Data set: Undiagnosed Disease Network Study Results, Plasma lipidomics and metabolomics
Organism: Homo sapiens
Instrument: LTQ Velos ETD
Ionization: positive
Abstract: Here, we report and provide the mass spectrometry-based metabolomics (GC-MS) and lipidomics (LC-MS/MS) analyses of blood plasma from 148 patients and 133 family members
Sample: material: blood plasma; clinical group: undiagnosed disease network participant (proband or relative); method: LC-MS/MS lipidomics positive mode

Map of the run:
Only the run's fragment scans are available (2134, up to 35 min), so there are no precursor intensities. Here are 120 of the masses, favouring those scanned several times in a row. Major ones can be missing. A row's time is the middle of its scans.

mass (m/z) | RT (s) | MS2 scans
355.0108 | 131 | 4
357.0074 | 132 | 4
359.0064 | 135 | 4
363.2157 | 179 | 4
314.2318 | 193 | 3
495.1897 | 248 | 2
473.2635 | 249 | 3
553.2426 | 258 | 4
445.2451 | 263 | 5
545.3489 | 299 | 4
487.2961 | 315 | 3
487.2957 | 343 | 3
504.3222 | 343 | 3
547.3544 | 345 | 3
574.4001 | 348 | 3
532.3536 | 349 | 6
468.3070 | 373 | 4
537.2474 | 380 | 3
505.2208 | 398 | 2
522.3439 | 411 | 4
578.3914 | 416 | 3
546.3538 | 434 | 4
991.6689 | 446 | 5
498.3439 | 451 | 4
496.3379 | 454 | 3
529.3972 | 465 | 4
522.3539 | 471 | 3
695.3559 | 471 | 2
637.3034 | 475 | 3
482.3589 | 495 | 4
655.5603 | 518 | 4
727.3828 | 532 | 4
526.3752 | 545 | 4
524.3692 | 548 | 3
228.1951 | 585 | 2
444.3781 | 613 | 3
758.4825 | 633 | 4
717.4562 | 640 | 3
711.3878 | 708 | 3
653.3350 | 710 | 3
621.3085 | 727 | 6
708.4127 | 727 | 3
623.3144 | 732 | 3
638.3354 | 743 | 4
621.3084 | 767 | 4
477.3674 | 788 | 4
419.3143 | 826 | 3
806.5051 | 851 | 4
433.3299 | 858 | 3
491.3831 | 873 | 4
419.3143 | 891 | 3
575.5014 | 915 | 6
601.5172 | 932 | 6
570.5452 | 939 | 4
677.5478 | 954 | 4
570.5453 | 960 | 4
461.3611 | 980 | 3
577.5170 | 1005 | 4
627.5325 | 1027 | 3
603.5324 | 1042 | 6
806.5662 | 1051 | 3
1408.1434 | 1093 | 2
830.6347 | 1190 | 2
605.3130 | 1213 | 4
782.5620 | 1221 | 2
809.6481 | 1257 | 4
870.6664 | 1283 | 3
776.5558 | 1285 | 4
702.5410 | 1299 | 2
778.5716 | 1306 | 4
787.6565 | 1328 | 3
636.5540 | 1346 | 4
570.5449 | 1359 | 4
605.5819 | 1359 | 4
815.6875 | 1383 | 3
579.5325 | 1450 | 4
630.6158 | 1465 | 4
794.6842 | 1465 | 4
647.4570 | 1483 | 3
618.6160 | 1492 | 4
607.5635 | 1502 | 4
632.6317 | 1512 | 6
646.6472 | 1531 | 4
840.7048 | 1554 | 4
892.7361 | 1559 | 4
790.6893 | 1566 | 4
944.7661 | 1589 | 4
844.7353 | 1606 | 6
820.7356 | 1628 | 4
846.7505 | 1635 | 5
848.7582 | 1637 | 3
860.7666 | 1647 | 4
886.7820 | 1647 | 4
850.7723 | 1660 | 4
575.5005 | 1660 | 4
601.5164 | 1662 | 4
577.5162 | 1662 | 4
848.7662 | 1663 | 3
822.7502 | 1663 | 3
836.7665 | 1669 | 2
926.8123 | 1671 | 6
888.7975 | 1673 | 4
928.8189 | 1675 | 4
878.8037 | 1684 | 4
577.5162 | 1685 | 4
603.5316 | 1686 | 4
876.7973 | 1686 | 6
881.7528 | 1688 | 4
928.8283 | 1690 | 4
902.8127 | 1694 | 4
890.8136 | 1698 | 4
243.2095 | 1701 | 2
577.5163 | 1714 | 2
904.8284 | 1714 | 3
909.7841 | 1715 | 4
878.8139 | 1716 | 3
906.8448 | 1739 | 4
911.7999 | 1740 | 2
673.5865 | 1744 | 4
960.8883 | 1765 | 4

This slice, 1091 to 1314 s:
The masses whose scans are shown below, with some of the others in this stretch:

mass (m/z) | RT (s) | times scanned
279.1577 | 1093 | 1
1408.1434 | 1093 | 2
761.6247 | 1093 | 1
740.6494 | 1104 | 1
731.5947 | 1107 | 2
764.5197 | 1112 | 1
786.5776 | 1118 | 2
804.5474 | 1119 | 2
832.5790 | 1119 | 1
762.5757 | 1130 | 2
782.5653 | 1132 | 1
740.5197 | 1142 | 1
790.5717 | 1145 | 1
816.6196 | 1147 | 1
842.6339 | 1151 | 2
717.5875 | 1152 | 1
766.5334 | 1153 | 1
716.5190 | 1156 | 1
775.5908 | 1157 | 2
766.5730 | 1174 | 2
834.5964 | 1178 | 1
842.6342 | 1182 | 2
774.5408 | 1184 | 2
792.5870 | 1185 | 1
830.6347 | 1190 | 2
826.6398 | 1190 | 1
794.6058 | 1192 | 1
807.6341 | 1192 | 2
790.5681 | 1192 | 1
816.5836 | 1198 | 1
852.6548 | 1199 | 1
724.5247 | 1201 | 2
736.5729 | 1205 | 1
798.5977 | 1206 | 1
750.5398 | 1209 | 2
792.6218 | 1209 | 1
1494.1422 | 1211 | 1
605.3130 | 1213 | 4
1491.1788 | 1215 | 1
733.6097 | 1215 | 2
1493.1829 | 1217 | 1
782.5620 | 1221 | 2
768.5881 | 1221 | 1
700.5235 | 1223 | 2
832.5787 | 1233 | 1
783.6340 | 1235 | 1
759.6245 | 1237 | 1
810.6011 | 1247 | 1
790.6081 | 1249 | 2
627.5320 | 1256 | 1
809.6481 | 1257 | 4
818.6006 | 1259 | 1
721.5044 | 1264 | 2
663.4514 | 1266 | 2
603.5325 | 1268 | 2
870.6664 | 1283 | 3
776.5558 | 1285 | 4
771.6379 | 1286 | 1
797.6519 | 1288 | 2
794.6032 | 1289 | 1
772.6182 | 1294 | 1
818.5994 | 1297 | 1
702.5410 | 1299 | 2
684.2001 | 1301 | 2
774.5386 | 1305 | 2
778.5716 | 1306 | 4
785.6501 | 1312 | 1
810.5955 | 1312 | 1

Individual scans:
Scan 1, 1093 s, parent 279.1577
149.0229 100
Likely formula C16H22O4 ([M+H]+, ion C16H23O4+). Likely class: Benzene and substituted derivatives.
Peak formulas, by exact mass:
- 149.0229 C8H5O3+
Candidates for C16H22O4 [M+H]+, with the chance of each:
- Dibutyl phthalate, CCCCOC(=O)c1ccccc1C(=O)OCCCC 27%
- Diisobutyl phthalate, CC(C)COC(=O)c1ccccc1C(=O)OCC(C)C 6%
- Octyl hydrogen phthalate, CCCCCCCCOC(=O)c1ccccc1C(=O)O 5%
- not listed 62%

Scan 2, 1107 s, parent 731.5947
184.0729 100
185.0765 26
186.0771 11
A weak lead: SM 36:2;O2, C41H81N2O6P, [M+H]+. The selected precursor is its M+2 isotope peak.

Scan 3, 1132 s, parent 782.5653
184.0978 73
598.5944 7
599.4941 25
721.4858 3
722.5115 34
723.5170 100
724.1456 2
Tentative composition C44H81NO8P+. A better scan would help confirm this.
Peak formulas, by exact mass:
- 723.5170 C41H74NO7P+•
- 722.5115 C41H73NO7P+

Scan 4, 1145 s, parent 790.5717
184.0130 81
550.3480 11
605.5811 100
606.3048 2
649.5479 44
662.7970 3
Tentative composition C46H81NO7P+. A better scan would help confirm this.

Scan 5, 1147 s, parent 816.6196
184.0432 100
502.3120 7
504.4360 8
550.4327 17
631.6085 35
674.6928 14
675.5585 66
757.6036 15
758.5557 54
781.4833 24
Tentative composition C44H87N3O8P+. This ion alone may not settle the call.
Peak formulas, by exact mass:
- 758.5557 C41H79N2O8P+•
- 675.5585 C41H76N2O3P+
- 550.4327 C28H61N3O5P+
- 504.4360 C27H58N3O5+

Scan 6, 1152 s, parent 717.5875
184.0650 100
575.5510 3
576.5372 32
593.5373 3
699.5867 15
Tentative composition C40H82N2O6P+.

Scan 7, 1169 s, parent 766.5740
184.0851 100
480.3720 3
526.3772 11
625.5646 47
Tentative composition C44H81NO7P+. A better scan would help confirm this.
Peak formulas, by exact mass:
- 625.5646 C39H78O3P+
- 526.3772 C30H55O5P+•

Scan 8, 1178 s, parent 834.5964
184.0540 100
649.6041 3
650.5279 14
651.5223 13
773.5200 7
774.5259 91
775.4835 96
Tentative composition C48H85NO8P+. A better scan would help confirm this.

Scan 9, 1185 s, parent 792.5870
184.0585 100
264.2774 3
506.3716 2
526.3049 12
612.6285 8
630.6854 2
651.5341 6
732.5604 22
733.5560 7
Tentative composition C46H83NO7P+. A better scan would help confirm this.

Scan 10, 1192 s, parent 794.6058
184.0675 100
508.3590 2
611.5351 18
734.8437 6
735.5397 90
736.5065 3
Ion formula C46H85NO7P+; adduct and structure open. A better scan would help confirm this. Some main peaks are unassigned, so the spectrum may be mixed.

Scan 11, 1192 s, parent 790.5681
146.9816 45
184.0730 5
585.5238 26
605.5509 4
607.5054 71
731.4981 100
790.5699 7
Likely formula C44H82NO7P ([M+Na]+, ion C44H82NNaO7P+).
Peak formulas, by exact mass:
- 790.5699 precursor
- 731.4981 C41H73NaO7P+
- 585.5238 C39H69O3+
- 146.9816 C2H5NaO4P+

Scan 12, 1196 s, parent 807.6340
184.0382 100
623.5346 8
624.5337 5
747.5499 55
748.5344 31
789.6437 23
Tentative composition C47H88N2O6P+. A better scan would help confirm this.

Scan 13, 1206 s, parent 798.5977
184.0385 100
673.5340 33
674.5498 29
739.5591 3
Tentative composition C45H85NO8P+.
Peak formulas, by exact mass:
- 184.0385 C11H6NO2+

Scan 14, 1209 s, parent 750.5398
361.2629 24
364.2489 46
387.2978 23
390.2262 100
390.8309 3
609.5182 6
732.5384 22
Tentative composition C43H77NO7P+. A better scan would help confirm this.

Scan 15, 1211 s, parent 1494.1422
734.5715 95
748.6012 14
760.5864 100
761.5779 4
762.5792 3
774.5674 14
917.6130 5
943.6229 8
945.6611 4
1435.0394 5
Tentative composition C80H164N2NaO16P2+. This ion alone may not settle the call. Some main peaks are unassigned, so the spectrum may be mixed.

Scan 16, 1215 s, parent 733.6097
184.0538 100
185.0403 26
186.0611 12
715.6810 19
Tentative composition C41H84N2O6P+. The selected precursor is its M+2 isotope peak.

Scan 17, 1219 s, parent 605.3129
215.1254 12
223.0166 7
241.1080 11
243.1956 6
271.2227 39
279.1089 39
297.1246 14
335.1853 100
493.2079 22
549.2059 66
Ion formula C33H51O6P2+; adduct and structure open. A better scan would help confirm this.

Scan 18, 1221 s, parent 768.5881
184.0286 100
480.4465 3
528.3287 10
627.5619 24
Tentative composition C44H83NO7P+.
Peak formulas, by exact mass:
- 184.0286 C8H9O3P+•

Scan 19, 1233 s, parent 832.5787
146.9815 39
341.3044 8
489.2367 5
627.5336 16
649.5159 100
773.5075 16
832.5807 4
A weak lead: PC 38:4, C46H84NO8P, [M+Na]+.
Peak formulas, by exact mass:
- 832.5807 precursor
- 773.5075 C43H75NaO8P+
- 627.5336 C41H71O4+
- 489.2367 C25H39NaO6P+
- 341.3044 C21H41O3+
- 146.9815 C2H5NaO4P+

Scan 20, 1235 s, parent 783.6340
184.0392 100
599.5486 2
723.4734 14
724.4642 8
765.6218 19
Probably SM 40:3;O2, C45H87N2O6P, as [M+H]+. A better scan would help confirm this.
Peak formulas, by exact mass:
- 184.0392 C11H6NO2+

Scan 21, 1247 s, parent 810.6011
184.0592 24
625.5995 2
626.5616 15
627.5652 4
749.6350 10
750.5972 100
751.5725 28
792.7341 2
Tentative composition C46H85NO8P+.

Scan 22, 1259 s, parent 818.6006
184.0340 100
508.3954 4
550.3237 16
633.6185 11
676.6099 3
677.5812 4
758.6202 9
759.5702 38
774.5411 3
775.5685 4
Tentative composition C48H85NO7P+. A better scan would help confirm this. Some main peaks are unassigned, so the spectrum may be mixed.

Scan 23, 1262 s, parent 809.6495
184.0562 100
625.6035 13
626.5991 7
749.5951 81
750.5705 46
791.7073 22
Tentative composition C47H90N2O6P+. A better scan would help confirm this.

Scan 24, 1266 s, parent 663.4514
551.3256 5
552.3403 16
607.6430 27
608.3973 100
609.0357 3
Likely Tris(2,4-di-tert-butylphenyl)phosphate, CC(C)(C)c1ccc(OP(=O)(Oc2ccc(C(C)(C)C)cc2C(C)(C)C)Oc2ccc(C(C)(C)C)cc2C(C)(C)C)c(C(C)(C)C)c1 (C42H63O4P, [M+H]+). Likely class: Organic phosphoric acids and derivatives. A better scan would help confirm this.
Peak formulas, by exact mass:
- 608.3973 C38H57O4P+•
- 551.3256 C34H48O4P+
Candidates for C42H63O4P [M+H]+, with the chance of each:
- Tris(2,4-di-tert-butylphenyl)phosphate, CC(C)(C)c1ccc(OP(=O)(Oc2ccc(C(C)(C)C)cc2C(C)(C)C)Oc2ccc(C(C)(C)C)cc2C(C)(C)C)c(C(C)(C)C)c1 78%
- not listed 22%

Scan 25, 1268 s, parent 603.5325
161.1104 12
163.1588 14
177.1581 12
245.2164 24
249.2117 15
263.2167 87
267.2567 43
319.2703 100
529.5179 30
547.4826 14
Ion formula C39H71O4+; adduct and structure open. A better scan would help confirm this.

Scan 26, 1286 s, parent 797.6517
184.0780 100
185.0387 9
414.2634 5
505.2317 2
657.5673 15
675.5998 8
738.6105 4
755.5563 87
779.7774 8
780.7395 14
Tentative composition C46H90N2O6P+. A better scan would help confirm this. Some main peaks are unassigned, so the spectrum may be mixed.

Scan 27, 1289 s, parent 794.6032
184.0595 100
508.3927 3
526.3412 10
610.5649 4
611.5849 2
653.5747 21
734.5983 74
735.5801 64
Tentative composition C46H85NO7P+. A better scan would help confirm this.

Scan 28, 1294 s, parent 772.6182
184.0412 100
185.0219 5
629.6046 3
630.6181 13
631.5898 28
Tentative composition C44H87NO7P+. A better scan would help confirm this. Some main peaks are unassigned, so the spectrum may be mixed.

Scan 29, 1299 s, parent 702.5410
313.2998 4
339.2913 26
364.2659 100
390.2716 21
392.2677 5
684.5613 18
Ion formula C39H77NO7P+; adduct and structure open. A better scan would help confirm this.

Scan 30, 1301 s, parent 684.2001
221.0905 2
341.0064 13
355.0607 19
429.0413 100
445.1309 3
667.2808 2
Reads as siloxane background ion. A better scan would help confirm this.

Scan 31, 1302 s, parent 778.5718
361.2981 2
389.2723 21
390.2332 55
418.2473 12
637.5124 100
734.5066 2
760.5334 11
Ion formula C45H81NO7P+; adduct and structure open. A better scan would help confirm this.

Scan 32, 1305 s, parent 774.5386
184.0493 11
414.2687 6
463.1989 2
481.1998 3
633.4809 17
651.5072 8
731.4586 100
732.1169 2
Tentative composition C43H78NNaO7P+. A better scan would help confirm this. Some main peaks are unassigned, so the spectrum may be mixed.

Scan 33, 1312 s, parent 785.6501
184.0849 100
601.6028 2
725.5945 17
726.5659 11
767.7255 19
Probably SM 40:2;O2, C45H89N2O6P, as [M+H]+. A better scan would help confirm this.
Peak formulas, by exact mass:
- 725.5945 C42H82N2O5P+

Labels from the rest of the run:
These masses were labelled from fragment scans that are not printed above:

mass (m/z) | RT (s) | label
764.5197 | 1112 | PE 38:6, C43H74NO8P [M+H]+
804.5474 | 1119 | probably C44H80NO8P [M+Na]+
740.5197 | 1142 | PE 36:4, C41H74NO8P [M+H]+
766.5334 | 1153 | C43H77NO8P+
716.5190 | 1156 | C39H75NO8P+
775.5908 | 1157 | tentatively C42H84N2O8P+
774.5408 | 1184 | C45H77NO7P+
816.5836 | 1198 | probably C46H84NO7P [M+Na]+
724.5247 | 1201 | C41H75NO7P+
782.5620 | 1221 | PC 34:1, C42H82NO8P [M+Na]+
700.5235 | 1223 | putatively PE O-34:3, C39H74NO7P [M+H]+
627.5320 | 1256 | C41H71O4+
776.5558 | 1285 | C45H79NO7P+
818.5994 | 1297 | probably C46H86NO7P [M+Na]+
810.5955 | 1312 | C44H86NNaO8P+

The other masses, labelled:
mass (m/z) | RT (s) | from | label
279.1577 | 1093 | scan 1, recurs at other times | probably C16H22O4 [M+H]+ (perhaps background, or a peak's tail)
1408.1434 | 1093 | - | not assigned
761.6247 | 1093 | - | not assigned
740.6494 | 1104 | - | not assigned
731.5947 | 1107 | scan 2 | perhaps an isotope peak of C41H82N2O6P+
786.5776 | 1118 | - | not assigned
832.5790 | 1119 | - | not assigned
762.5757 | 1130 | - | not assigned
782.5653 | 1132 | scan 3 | tentatively C44H81NO8P+
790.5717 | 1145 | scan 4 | tentatively C46H81NO7P+
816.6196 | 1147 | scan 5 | tentatively C44H87N3O8P+
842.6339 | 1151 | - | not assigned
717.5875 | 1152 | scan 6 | tentatively C40H82N2O6P+
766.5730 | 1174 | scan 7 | tentatively C44H81NO7P+
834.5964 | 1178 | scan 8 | tentatively C48H85NO8P+
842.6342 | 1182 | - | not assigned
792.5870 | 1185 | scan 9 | tentatively C46H83NO7P+
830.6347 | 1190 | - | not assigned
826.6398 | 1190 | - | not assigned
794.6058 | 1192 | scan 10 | probably C46H85NO7P+ (the spectrum may be mixed)
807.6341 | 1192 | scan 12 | tentatively C47H88N2O6P+
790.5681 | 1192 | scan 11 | probably C44H82NO7P [M+Na]+
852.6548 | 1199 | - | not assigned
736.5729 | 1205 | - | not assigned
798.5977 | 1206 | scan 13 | tentatively C45H85NO8P+
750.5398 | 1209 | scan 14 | tentatively C43H77NO7P+
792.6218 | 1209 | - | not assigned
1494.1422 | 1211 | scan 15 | tentatively C80H164N2NaO16P2+ (the spectrum may be mixed)
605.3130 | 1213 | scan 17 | probably C33H51O6P2+
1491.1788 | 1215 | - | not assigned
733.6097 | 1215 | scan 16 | perhaps an isotope peak of C41H84N2O6P+
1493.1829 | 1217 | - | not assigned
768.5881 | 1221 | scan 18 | tentatively C44H83NO7P+
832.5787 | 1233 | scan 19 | tentatively PC 38:4, C46H84NO8P [M+Na]+
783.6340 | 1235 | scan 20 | likely SM 40:3;O2, C45H87N2O6P [M+H]+
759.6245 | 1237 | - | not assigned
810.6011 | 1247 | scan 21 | tentatively C46H85NO8P+
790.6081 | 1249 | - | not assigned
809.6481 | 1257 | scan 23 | tentatively C47H90N2O6P+
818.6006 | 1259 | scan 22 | tentatively C48H85NO7P+ (the spectrum may be mixed)
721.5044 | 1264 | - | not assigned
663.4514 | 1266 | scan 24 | likely Tris(2,4-di-tert-butylphenyl)phosphate, C42H63O4P [M+H]+, usually a lab contaminant
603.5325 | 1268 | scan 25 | probably C39H71O4+
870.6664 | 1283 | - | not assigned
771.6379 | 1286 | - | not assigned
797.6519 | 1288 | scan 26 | tentatively C46H90N2O6P+ (the spectrum may be mixed)
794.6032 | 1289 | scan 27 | tentatively C46H85NO7P+
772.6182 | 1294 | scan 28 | tentatively C44H87NO7P+ (the spectrum may be mixed)
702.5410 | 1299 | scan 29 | probably C39H77NO7P+
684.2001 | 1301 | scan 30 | probably a siloxane background ion
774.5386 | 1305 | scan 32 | tentatively C43H78NNaO7P+ (the spectrum may be mixed)
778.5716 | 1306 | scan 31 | probably C45H81NO7P+
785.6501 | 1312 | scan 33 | likely SM 40:2;O2, C45H89N2O6P [M+H]+